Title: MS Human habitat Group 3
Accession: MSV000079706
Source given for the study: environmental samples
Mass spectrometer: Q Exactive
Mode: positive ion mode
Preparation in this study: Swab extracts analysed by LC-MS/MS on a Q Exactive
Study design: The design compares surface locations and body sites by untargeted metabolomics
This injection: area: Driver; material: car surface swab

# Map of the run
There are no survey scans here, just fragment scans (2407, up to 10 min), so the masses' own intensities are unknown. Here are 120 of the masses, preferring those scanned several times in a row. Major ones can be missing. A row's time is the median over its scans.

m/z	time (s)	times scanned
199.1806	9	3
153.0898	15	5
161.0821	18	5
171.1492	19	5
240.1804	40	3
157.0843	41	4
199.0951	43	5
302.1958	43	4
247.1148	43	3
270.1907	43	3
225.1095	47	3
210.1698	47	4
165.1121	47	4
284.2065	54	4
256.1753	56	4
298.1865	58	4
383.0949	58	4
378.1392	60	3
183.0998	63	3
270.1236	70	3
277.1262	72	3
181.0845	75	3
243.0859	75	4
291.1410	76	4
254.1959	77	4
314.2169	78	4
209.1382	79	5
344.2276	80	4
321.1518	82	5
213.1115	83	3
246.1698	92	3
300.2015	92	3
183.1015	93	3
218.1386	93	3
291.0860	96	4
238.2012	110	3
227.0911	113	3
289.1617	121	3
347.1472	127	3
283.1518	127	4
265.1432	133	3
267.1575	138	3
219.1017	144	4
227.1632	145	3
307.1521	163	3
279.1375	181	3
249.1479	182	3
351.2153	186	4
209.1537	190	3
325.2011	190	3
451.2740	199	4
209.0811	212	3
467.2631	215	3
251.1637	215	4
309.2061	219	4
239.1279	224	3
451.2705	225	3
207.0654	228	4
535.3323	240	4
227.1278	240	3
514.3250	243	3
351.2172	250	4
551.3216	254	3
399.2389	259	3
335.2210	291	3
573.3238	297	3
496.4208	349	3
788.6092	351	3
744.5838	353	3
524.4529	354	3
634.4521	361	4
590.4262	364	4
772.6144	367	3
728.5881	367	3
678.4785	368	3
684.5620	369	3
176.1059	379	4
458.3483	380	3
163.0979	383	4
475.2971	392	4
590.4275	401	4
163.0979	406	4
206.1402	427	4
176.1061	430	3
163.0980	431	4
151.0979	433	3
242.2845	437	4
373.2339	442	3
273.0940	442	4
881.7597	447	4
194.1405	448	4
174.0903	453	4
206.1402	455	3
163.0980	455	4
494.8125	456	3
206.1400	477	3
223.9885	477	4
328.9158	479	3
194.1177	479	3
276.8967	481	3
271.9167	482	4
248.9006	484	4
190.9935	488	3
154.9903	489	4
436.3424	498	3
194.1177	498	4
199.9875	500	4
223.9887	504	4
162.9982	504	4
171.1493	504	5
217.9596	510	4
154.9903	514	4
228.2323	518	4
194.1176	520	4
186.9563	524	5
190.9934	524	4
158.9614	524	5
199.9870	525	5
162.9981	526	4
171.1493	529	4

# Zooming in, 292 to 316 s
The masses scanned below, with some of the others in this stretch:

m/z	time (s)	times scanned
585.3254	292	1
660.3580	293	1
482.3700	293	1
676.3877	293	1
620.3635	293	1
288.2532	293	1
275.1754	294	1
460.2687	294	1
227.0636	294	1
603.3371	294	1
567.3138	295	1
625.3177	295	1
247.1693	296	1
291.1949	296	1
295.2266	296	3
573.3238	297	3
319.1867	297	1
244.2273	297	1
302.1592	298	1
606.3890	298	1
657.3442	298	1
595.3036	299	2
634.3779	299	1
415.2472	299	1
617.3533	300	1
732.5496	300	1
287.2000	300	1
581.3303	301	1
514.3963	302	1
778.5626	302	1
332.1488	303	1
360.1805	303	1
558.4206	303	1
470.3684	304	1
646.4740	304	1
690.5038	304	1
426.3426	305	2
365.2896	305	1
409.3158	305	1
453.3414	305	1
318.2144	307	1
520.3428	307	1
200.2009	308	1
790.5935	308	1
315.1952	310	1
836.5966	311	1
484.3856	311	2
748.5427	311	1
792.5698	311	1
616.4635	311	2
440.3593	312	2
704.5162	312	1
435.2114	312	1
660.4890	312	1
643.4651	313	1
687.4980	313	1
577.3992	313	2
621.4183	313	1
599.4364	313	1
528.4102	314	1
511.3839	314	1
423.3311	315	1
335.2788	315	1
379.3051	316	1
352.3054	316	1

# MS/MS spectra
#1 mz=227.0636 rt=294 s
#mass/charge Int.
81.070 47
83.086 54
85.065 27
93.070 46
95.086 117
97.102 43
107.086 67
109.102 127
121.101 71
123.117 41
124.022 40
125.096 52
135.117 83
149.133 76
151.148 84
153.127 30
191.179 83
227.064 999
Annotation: Formula: undetermined. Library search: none.

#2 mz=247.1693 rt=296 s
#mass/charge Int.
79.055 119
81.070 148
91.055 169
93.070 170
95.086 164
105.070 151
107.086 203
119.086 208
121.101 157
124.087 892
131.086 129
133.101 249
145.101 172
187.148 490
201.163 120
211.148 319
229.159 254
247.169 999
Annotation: Ion formula C16H23O2+; adduct and structure open. (p = 1.00).
Peak assignments:
247.169: precursor
229.159: C16H21O+ loss of H2O
211.148: C16H19+ loss of 2 H2O
201.163: C15H21+ loss of CH2O2
187.148: C14H19+ loss of C2H4O2
145.101: C11H13+
133.101: C10H13+
131.086: C10H11+
121.101: C9H13+
119.086: C9H11+
107.086: C8H11+
105.070: C8H9+
95.086: C7H11+
93.070: C7H9+
91.055: C7H7+
81.070: C6H9+
79.055: C6H7+

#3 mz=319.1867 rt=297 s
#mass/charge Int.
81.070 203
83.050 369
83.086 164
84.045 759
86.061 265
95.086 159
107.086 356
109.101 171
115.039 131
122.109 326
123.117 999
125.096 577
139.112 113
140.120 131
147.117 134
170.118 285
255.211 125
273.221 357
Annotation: Ion formula probably C14H27N2O6+. Another ion of the same compound would help confirm this. (p = 0.65).
Peak assignments:
170.118: C9H16NO2+
147.117: C11H15+
139.112: C9H15O+
125.096: C8H13O+
123.117: C9H15+
115.039: C5H7O3+
109.101: C8H13+
107.086: C8H11+
95.086: C7H11+
86.061: C4H8NO+
84.045: C4H6NO+
83.086: C6H11+
83.050: C5H7O+
81.070: C6H9+

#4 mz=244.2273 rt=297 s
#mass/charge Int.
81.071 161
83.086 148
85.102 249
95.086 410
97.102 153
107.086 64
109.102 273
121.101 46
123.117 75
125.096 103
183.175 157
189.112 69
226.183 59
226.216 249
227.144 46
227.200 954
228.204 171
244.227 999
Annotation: [M+H]+ of C14H29NO2; a weak lead is N-lauroylethanolamine, CCCCCCCCCCCC(=O)NCCO or something close to it. (p = 0.51). Likely class: Organonitrogen compounds.
Peak assignments:
244.227: precursor
227.200: C14H27O2+ loss of NH3
226.216: C14H28NO+ loss of H2O
183.175: C12H23O+ loss of C2H7NO
125.096: C8H13O+
123.117: C9H15+
121.101: C9H13+
109.102: C8H13+
107.086: C8H11+
97.102: C7H13+
95.086: C7H11+
85.102: C6H13+
83.086: C6H11+
81.071: C6H9+

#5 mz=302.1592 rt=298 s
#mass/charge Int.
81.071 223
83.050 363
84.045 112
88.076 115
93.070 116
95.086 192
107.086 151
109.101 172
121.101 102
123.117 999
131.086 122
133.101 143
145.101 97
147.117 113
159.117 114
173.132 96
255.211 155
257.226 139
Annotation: Ion formula probably C14H24NO6+. (p = 0.82).
Peak assignments:
173.132: C13H17+
159.117: C12H15+
147.117: C11H15+
145.101: C11H13+
133.101: C10H13+
131.086: C10H11+
123.117: C9H15+
121.101: C9H13+
109.101: C8H13+
107.086: C8H11+
95.086: C7H11+
93.070: C7H9+
88.076: C4H10NO+
84.045: C4H6NO+
83.050: C5H7O+
81.071: C6H9+

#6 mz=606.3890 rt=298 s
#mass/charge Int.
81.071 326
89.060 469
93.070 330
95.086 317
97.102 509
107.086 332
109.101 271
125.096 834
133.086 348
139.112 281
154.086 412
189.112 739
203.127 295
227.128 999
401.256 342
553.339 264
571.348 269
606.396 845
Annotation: Fragments with one fitting formula: 139.112 C9H15O+, 133.086 C6H13O3+, 125.096 C8H13O+, 109.101 C8H13+, 107.086 C8H11+, 97.102 C7H13+, 95.086 C7H11+, 93.070 C7H9+, 89.060 C4H9O2+, 81.071 C6H9+. Often a marker: 133.086 (polyethylene glycol unit), 89.060 (polyethylene glycol unit); isomers are possible. Formula: undetermined. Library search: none.

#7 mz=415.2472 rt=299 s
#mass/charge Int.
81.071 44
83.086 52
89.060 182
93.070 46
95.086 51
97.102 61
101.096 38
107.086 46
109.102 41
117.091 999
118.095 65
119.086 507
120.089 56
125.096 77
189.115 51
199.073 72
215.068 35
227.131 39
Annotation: Fragments with one fitting formula: 125.096 C8H13O+, 119.086 C9H11+, 117.091 C6H13O2+, 97.102 C7H13+, 95.086 C7H11+, 89.060 C4H9O2+, 83.086 C6H11+. Often a marker: 89.060 (polyethylene glycol unit); isomers are possible. Formula: undetermined. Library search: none.

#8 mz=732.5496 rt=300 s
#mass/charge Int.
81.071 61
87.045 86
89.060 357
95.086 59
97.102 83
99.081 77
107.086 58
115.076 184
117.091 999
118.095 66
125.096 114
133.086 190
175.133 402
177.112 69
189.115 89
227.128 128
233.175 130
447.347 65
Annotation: Tentatively PPG (12), CC(O)COC(C)COC(C)COC(C)COC(C)COC(C)COC(C)COC(C)COC(C)COC(C)COC(C)COC(C)CO (C36H74O13, [M+NH4]+). (p = 0.69). Likely class: Organooxygen compounds.
Peak assignments:
233.175: C12H25O4+
227.128: C12H19O4+
177.112: C8H17O4+
175.133: C9H19O3+
133.086: C6H13O3+
125.096: C8H13O+
117.091: C6H13O2+
115.076: C6H11O2+
107.086: C8H11+
99.081: C6H11O+
97.102: C7H13+
95.086: C7H11+
89.060: C4H9O2+
87.045: C4H7O2+
81.071: C6H9+
Chance of each structure for C36H74O13 [M+NH4]+:
PPG (12), CC(O)COC(C)COC(C)COC(C)COC(C)COC(C)COC(C)COC(C)COC(C)COC(C)COC(C)COC(C)CO 69%
OCCCOCCCOCCCOCCCOCCCOCCCOCCCOCCCOCCCOCCCOCCCOCCCO 5%
none of these 26%

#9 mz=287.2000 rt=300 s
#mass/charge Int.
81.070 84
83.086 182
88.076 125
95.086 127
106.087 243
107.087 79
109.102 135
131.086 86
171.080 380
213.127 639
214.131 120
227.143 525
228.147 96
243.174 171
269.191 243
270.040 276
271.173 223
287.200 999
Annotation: Ion C19H27O2+, likely [M+H]+ of C19H26O2; structure open. (p = 0.84).
Peak assignments:
287.200: precursor
269.191: C19H25O+ loss of H2O
243.174: C17H23O+ loss of C2H4O
227.143: C16H19O+ loss of C3H8O
213.127: C15H17O+ loss of C4H10O
171.080: C12H11O+
131.086: C10H11+
109.102: C8H13+
95.086: C7H11+
83.086: C6H11+
81.070: C6H9+

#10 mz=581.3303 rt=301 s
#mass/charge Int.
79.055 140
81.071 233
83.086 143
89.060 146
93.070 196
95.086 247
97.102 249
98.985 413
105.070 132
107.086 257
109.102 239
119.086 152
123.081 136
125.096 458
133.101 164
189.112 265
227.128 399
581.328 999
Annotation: Ion C29H50NaO10+, likely [M+Na]+ of C29H50O10; structure open. Another ion of the same compound would help confirm this. (p = 0.75).
Peak assignments:
581.328: precursor
227.128: C12H19O4+
189.112: C9H17O4+
133.101: C10H13+
125.096: C8H13O+
123.081: C8H11O+
119.086: C9H11+
109.102: C8H13+
107.086: C8H11+
105.070: C8H9+
97.102: C7H13+
95.086: C7H11+
93.070: C7H9+
89.060: C4H9O2+
83.086: C6H11+
81.071: C6H9+
79.055: C6H7+

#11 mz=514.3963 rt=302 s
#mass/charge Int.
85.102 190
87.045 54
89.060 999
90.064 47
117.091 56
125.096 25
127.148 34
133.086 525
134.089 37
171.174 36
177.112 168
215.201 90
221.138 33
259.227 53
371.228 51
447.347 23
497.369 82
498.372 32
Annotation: Tentatively CCCCCCCCCOCCOCCOCCOCCOCCOCCOCCOCCO (C25H52O9, [M+NH4]+). (p = 0.64). Likely class: Organooxygen compounds.
Peak assignments:
497.369: C25H53O9+ loss of NH3
371.228: C16H35O9+
259.227: C15H31O3+
215.201: C13H27O2+
177.112: C8H17O4+
133.086: C6H13O3+
117.091: C6H13O2+
89.060: C4H9O2+
87.045: C4H7O2+
85.102: C6H13+
Chance of each structure for C25H52O9 [M+NH4]+:
CCCCCCCCCOCCOCCOCCOCCOCCOCCOCCOCCO 64%
none of these 36%

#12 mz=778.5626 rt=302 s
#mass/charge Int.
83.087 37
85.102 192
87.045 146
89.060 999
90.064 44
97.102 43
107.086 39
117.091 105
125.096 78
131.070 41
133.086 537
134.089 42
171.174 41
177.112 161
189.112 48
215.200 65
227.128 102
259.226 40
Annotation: Fragments with one fitting formula: 133.086 C6H13O3+, 125.096 C8H13O+, 117.091 C6H13O2+, 89.060 C4H9O2+, 87.045 C4H7O2+, 85.102 C6H13+. Often a marker: 133.086 (polyethylene glycol unit), 89.060 (polyethylene glycol unit); isomers are possible. Formula: undetermined. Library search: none.

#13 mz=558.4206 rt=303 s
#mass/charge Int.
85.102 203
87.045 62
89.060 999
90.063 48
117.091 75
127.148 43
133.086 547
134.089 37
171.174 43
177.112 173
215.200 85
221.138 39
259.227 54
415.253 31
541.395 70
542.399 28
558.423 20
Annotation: Tentatively CCCCCCCCCOCCOCCOCCOCCOCCOCCOCCOCCOCCO (C27H56O10, [M+NH4]+). (p = 0.70). Likely class: Organooxygen compounds.
Peak assignments:
558.423: precursor
541.395: C27H57O10+ loss of NH3
259.227: C15H31O3+
215.200: C13H27O2+
177.112: C8H17O4+
171.174: C11H23O+
133.086: C6H13O3+
127.148: C9H19+
117.091: C6H13O2+
89.060: C4H9O2+
87.045: C4H7O2+
85.102: C6H13+
Chance of each structure for C27H56O10 [M+NH4]+:
CCCCCCCCCOCCOCCOCCOCCOCCOCCOCCOCCOCCO 70%
none of these 30%

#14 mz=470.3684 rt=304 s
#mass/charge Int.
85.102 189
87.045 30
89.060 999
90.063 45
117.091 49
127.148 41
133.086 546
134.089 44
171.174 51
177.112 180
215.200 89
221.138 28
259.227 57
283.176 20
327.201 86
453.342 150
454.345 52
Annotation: Tentatively CCCCCCCCCOCCOCCOCCOCCOCCOCCOCCO (C23H48O8, [M+NH4]+). (p = 0.62). Likely class: Organooxygen compounds.
Peak assignments:
453.342: C23H49O8+ loss of NH3
327.201: C14H31O8+
215.200: C13H27O2+
177.112: C8H17O4+
171.174: C11H23O+
133.086: C6H13O3+
127.148: C9H19+
117.091: C6H13O2+
89.060: C4H9O2+
85.102: C6H13+
Chance of each structure for C23H48O8 [M+NH4]+:
CCCCCCCCCOCCOCCOCCOCCOCCOCCOCCO 62%
none of these 38%

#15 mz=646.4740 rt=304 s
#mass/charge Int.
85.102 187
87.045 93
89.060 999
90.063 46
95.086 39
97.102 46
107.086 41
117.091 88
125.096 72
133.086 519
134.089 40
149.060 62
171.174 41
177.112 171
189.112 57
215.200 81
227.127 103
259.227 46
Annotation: [M+NH4]+ of C31H64O12; a weak lead is CCCCCCCCCOCCOCCOCCOCCOCCOCCOCCOCCOCCOCCOCCO or something close to it. (p = 0.51).
Peak assignments:
259.227: C15H31O3+
227.127: C12H19O4+
215.200: C13H27O2+
189.112: C9H17O4+
177.112: C8H17O4+
171.174: C11H23O+
149.060: C9H9O2+
133.086: C6H13O3+
125.096: C8H13O+
117.091: C6H13O2+
107.086: C8H11+
97.102: C7H13+
89.060: C4H9O2+
87.045: C4H7O2+
85.102: C6H13+
Chance of each structure for C31H64O12 [M+NH4]+:
CCCCCCCCCOCCOCCOCCOCCOCCOCCOCCOCCOCCOCCOCCO 36%
none of these 64%

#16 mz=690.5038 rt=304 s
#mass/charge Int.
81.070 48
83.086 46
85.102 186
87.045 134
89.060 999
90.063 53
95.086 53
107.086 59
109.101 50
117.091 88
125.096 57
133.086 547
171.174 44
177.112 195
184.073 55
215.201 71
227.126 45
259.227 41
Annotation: Fragments with one fitting formula: 133.086 C6H13O3+, 125.096 C8H13O+, 117.091 C6H13O2+, 109.101 C8H13+, 107.086 C8H11+, 95.086 C7H11+, 89.060 C4H9O2+, 87.045 C4H7O2+, 85.102 C6H13+. Often a marker: 133.086 (polyethylene glycol unit), 89.060 (polyethylene glycol unit); isomers are possible. Tentative formulas, best first: C37H73NO8P+, score 0.13. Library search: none.

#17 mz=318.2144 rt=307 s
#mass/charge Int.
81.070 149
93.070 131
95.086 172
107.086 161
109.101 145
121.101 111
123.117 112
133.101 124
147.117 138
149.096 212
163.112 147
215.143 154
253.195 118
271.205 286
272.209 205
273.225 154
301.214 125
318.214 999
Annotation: Ion formula probably C20H29O3+. What was isolated is the M+1 isotope of that ion. (p = 0.88)

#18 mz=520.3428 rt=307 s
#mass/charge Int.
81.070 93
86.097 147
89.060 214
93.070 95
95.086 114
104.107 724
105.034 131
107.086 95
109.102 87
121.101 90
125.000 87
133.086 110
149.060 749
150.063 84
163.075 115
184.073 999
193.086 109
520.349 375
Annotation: Ion C26H51NO7P+, likely [M+H]+ of C26H50NO7P; structure open. (p = 0.92). Likely class: Glycerophospholipids.
Peak assignments:
193.086: C11H13O3+
184.073: C5H15NO4P+
163.075: C10H11O2+
149.060: C9H9O2+
125.000: C2H6O4P+
121.101: C9H13+
109.102: C8H13+
107.086: C8H11+
105.034: C7H5O+
104.107: C5H14NO+
95.086: C7H11+
93.070: C7H9+
86.097: C5H12N+
81.070: C6H9+

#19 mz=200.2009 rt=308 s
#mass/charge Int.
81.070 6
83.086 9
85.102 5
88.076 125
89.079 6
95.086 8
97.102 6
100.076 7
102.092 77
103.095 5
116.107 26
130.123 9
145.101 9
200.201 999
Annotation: [M+H]+ of C12H25NO; probably Dodecanamide, CCCCCCCCCCCC(N)=O or a near isomer. (p = 0.74).
Peak assignments:
200.201: precursor
130.123: C7H16NO+ loss of C5H10
116.107: C6H14NO+ loss of C6H12
102.092: C5H12NO+ loss of C7H14
100.076: C5H10NO+
97.102: C7H13+
95.086: C7H11+
88.076: C4H10NO+
85.102: C6H13+
83.086: C6H11+
81.070: C6H9+

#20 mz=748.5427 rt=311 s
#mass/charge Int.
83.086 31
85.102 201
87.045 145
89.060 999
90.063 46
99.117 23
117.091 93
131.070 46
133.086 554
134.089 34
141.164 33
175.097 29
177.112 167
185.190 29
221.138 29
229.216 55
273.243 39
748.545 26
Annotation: [M+NH4]+ of C36H74O14; a weak lead is CCCCCCCCCCOCCOCCOCCOCCOCCOCCOCCOCCOCCOCCOCCOCCOCCO or something close to it. (p = 0.52). Likely class: Organooxygen compounds. A better scan would help confirm this.
Peak assignments:
748.545: precursor
229.216: C14H29O2+
177.112: C8H17O4+
133.086: C6H13O3+
131.070: C6H11O3+
117.091: C6H13O2+
89.060: C4H9O2+
87.045: C4H7O2+
85.102: C6H13+

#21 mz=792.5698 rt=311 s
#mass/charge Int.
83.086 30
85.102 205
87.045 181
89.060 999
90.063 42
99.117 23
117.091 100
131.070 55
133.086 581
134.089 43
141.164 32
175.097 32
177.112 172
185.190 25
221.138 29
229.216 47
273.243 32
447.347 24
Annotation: [M+NH4]+ of C38H78O15; a weak lead is CCCCCCCCCCOCCOCCOCCOCCOCCOCCOCCOCCOCCOCCOCCOCCOCCOCCO or something close to it. (p = 0.69). Likely class: Organooxygen compounds.
Peak assignments:
229.216: C14H29O2+
177.112: C8H17O4+
133.086: C6H13O3+
131.070: C6H11O3+
117.091: C6H13O2+
89.060: C4H9O2+
87.045: C4H7O2+
85.102: C6H13+

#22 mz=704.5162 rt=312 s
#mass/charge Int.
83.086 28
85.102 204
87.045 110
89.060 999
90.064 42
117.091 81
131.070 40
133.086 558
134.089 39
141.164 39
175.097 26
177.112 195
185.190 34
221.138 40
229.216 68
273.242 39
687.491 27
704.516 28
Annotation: [M+NH4]+ of C34H70O13; a weak lead is CCCCCCCCCCOCCOCCOCCOCCOCCOCCOCCOCCOCCOCCOCCOCCO or something close to it. (p = 0.54). Likely class: Organooxygen compounds.
Peak assignments:
704.516: precursor
229.216: C14H29O2+
221.138: C10H21O5+
177.112: C8H17O4+
133.086: C6H13O3+
117.091: C6H13O2+
89.060: C4H9O2+
87.045: C4H7O2+
85.102: C6H13+

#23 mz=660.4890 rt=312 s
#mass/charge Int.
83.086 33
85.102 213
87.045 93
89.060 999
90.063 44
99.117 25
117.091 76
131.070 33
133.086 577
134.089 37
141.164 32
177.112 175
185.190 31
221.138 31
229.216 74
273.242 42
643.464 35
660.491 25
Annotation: [M+NH4]+ of C32H66O12; a weak lead is CCCCCCCCCCOCCOCCOCCOCCOCCOCCOCCOCCOCCOCCOCCO or something close to it. (p = 0.59). Likely class: Organooxygen compounds.
Peak assignments:
660.491: precursor
273.242: C16H33O3+
229.216: C14H29O2+
177.112: C8H17O4+
133.086: C6H13O3+
117.091: C6H13O2+
89.060: C4H9O2+
87.045: C4H7O2+
85.102: C6H13+

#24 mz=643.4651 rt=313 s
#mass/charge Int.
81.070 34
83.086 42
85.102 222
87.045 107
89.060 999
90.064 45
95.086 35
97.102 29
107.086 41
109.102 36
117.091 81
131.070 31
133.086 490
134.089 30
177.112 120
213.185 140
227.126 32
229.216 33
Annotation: Ion formula C32H67O12+; adduct and structure open. (p = 0.94). Likely class: Organooxygen compounds. A better scan would help confirm this.
Peak assignments:
213.185: C13H25O2+
177.112: C8H17O4+
133.086: C6H13O3+
117.091: C6H13O2+
107.086: C8H11+
89.060: C4H9O2+
87.045: C4H7O2+
85.102: C6H13+
83.086: C6H11+

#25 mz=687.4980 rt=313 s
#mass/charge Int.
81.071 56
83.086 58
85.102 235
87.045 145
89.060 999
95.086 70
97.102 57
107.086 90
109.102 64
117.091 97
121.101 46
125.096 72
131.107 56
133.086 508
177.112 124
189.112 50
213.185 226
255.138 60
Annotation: Ion formula probably C34H67N6O8+. The call may need more than this one scan. (p = 0.69).
Peak assignments:
255.138: C17H19O2+
213.185: C13H25O2+
189.112: C9H17O4+
131.107: C7H15O2+
125.096: C8H13O+
121.101: C9H13+
117.091: C6H13O2+
109.102: C8H13+
107.086: C8H11+
97.102: C7H13+
95.086: C7H11+
87.045: C4H7O2+
85.102: C6H13+
83.086: C6H11+
81.071: C6H9+

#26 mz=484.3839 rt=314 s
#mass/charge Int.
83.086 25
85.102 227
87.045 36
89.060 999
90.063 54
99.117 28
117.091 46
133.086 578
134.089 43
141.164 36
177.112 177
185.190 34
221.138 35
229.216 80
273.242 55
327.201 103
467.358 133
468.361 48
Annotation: [M+NH4]+ of C24H50O8; a weak lead is CCCCCCCCCCOCCOCCOCCOCCOCCOCCOCCO or something close to it. (p = 0.66). Likely class: Organooxygen compounds.
Peak assignments:
467.358: C24H51O8+ loss of NH3
327.201: C14H31O8+
229.216: C14H29O2+
177.112: C8H17O4+
133.086: C6H13O3+
117.091: C6H13O2+
89.060: C4H9O2+
85.102: C6H13+

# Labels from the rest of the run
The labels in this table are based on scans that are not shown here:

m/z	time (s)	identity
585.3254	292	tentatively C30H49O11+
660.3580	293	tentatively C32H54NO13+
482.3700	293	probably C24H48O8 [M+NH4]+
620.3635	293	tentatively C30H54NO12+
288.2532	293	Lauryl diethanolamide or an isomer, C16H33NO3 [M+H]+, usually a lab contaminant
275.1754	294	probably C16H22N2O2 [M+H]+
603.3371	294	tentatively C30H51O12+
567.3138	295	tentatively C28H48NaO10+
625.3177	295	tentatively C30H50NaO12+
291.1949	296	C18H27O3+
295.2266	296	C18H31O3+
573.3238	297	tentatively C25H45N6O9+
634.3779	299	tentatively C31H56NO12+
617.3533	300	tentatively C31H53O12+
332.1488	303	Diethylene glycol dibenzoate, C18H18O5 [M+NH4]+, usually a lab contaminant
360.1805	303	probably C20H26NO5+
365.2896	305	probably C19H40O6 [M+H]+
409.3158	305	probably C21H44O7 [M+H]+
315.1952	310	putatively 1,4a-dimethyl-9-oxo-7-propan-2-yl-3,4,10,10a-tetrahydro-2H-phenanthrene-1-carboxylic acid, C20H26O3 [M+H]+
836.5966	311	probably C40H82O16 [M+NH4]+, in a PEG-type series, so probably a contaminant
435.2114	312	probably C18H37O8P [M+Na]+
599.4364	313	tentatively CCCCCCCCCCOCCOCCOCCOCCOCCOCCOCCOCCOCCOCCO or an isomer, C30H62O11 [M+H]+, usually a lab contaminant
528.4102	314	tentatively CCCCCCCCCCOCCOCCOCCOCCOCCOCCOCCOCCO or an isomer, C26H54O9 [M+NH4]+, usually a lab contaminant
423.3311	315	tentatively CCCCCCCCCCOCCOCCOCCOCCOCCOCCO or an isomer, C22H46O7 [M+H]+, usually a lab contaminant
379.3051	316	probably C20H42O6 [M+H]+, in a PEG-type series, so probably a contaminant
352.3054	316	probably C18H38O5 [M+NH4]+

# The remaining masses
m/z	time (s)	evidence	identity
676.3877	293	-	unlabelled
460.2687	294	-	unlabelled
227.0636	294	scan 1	unlabelled
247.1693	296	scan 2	C16H23O2+
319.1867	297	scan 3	tentatively C14H27N2O6+
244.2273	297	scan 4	tentatively N-lauroylethanolamine or an isomer, C14H29NO2 [M+H]+
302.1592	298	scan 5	tentatively C14H24NO6+
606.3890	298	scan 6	unlabelled
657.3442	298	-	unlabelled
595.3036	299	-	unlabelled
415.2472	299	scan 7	unlabelled
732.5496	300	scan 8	tentatively PPG (12), C36H74O13 [M+NH4]+, usually a lab contaminant
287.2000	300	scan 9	probably C19H26O2 [M+H]+
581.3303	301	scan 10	probably C29H50O10 [M+Na]+
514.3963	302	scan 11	tentatively CCCCCCCCCOCCOCCOCCOCCOCCOCCOCCOCCO, C25H52O9 [M+NH4]+, usually a lab contaminant
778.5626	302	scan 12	unlabelled
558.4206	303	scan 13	tentatively CCCCCCCCCOCCOCCOCCOCCOCCOCCOCCOCCOCCO, C27H56O10 [M+NH4]+, usually a lab contaminant
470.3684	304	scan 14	tentatively CCCCCCCCCOCCOCCOCCOCCOCCOCCOCCO, C23H48O8 [M+NH4]+, usually a lab contaminant
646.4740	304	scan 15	tentatively CCCCCCCCCOCCOCCOCCOCCOCCOCCOCCOCCOCCOCCOCCO or an isomer, C31H64O12 [M+NH4]+, usually a lab contaminant
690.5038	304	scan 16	unlabelled
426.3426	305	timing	probably [M+NH4]+ of the molecule that gives 409.3158 (C21H44O7)
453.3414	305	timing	probably [M+H]+ of the molecule that gives 470.3684 (tentatively CCCCCCCCCOCCOCCOCCOCCOCCOCCOCCO), usually a lab contaminant
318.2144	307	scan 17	perhaps an isotope peak of C20H29O3+
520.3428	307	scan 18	probably C26H50NO7P [M+H]+
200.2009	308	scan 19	likely Dodecanamide or an isomer, C12H25NO [M+H]+, usually a lab contaminant
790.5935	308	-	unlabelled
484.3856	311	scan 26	tentatively CCCCCCCCCCOCCOCCOCCOCCOCCOCCOCCO or an isomer, C24H50O8 [M+NH4]+, usually a lab contaminant
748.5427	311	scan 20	tentatively CCCCCCCCCCOCCOCCOCCOCCOCCOCCOCCOCCOCCOCCOCCOCCOCCO or an isomer, C36H74O14 [M+NH4]+, usually a lab contaminant
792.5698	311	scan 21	tentatively CCCCCCCCCCOCCOCCOCCOCCOCCOCCOCCOCCOCCOCCOCCOCCOCCOCCO or an isomer, C38H78O15 [M+NH4]+, usually a lab contaminant
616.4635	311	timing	probably [M+NH4]+ of the molecule that gives 599.4364 (tentatively CCCCCCCCCCOCCOCCOCCOCCOCCOCCOCCOCCOCCOCCO or an isomer), usually a lab contaminant
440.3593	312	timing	probably [M+NH4]+ of the molecule that gives 423.3311 (tentatively CCCCCCCCCCOCCOCCOCCOCCOCCOCCO or an isomer), usually a lab contaminant
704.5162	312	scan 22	tentatively CCCCCCCCCCOCCOCCOCCOCCOCCOCCOCCOCCOCCOCCOCCOCCO or an isomer, C34H70O13 [M+NH4]+, usually a lab contaminant
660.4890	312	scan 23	tentatively CCCCCCCCCCOCCOCCOCCOCCOCCOCCOCCOCCOCCOCCOCCO or an isomer, C32H66O12 [M+NH4]+, usually a lab contaminant
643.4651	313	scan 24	probably C32H67O12+
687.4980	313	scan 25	tentatively C34H67N6O8+
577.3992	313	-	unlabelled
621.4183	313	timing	probably [M+Na]+ of the molecule that gives 599.4364 (tentatively CCCCCCCCCCOCCOCCOCCOCCOCCOCCOCCOCCOCCOCCO or an isomer), usually a lab contaminant
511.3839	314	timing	probably [M+H]+ of the molecule that gives 528.4102 (tentatively CCCCCCCCCCOCCOCCOCCOCCOCCOCCOCCOCCO or an isomer), usually a lab contaminant
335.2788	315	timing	probably [M+H]+ of the molecule that gives 352.3054 (C18H38O5)

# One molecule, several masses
- At 304 s, 2 masses probably come from one molecule, tentatively CCCCCCCCCOCCOCCOCCOCCOCCOCCOCCO (C23H48O8), usually a lab contaminant: 470.3684 [M+NH4]+ and 453.3414 [M+H]+.
- At 305 s, 2 masses probably come from one molecule, C21H44O7: 409.3158 [M+H]+ and 426.3426 [M+NH4]+.
- At 313 s, 3 masses probably come from one molecule, tentatively CCCCCCCCCCOCCOCCOCCOCCOCCOCCOCCOCCOCCOCCO or an isomer (C30H62O11), usually a lab contaminant: 599.4364 [M+H]+, 621.4183 [M+Na]+ and 616.4635 [M+NH4]+.
- At 314 s, 2 masses probably come from one molecule, tentatively CCCCCCCCCCOCCOCCOCCOCCOCCOCCOCCOCCO or an isomer (C26H54O9), usually a lab contaminant: 528.4102 [M+NH4]+ and 511.3839 [M+H]+.
- At 315 s, 2 masses probably come from one molecule, tentatively CCCCCCCCCCOCCOCCOCCOCCOCCOCCO or an isomer (C22H46O7), usually a lab contaminant: 423.3311 [M+H]+ and 440.3593 [M+NH4]+.
- At 316 s, 2 masses probably come from one molecule, C18H38O5: 352.3054 [M+NH4]+ and 335.2788 [M+H]+.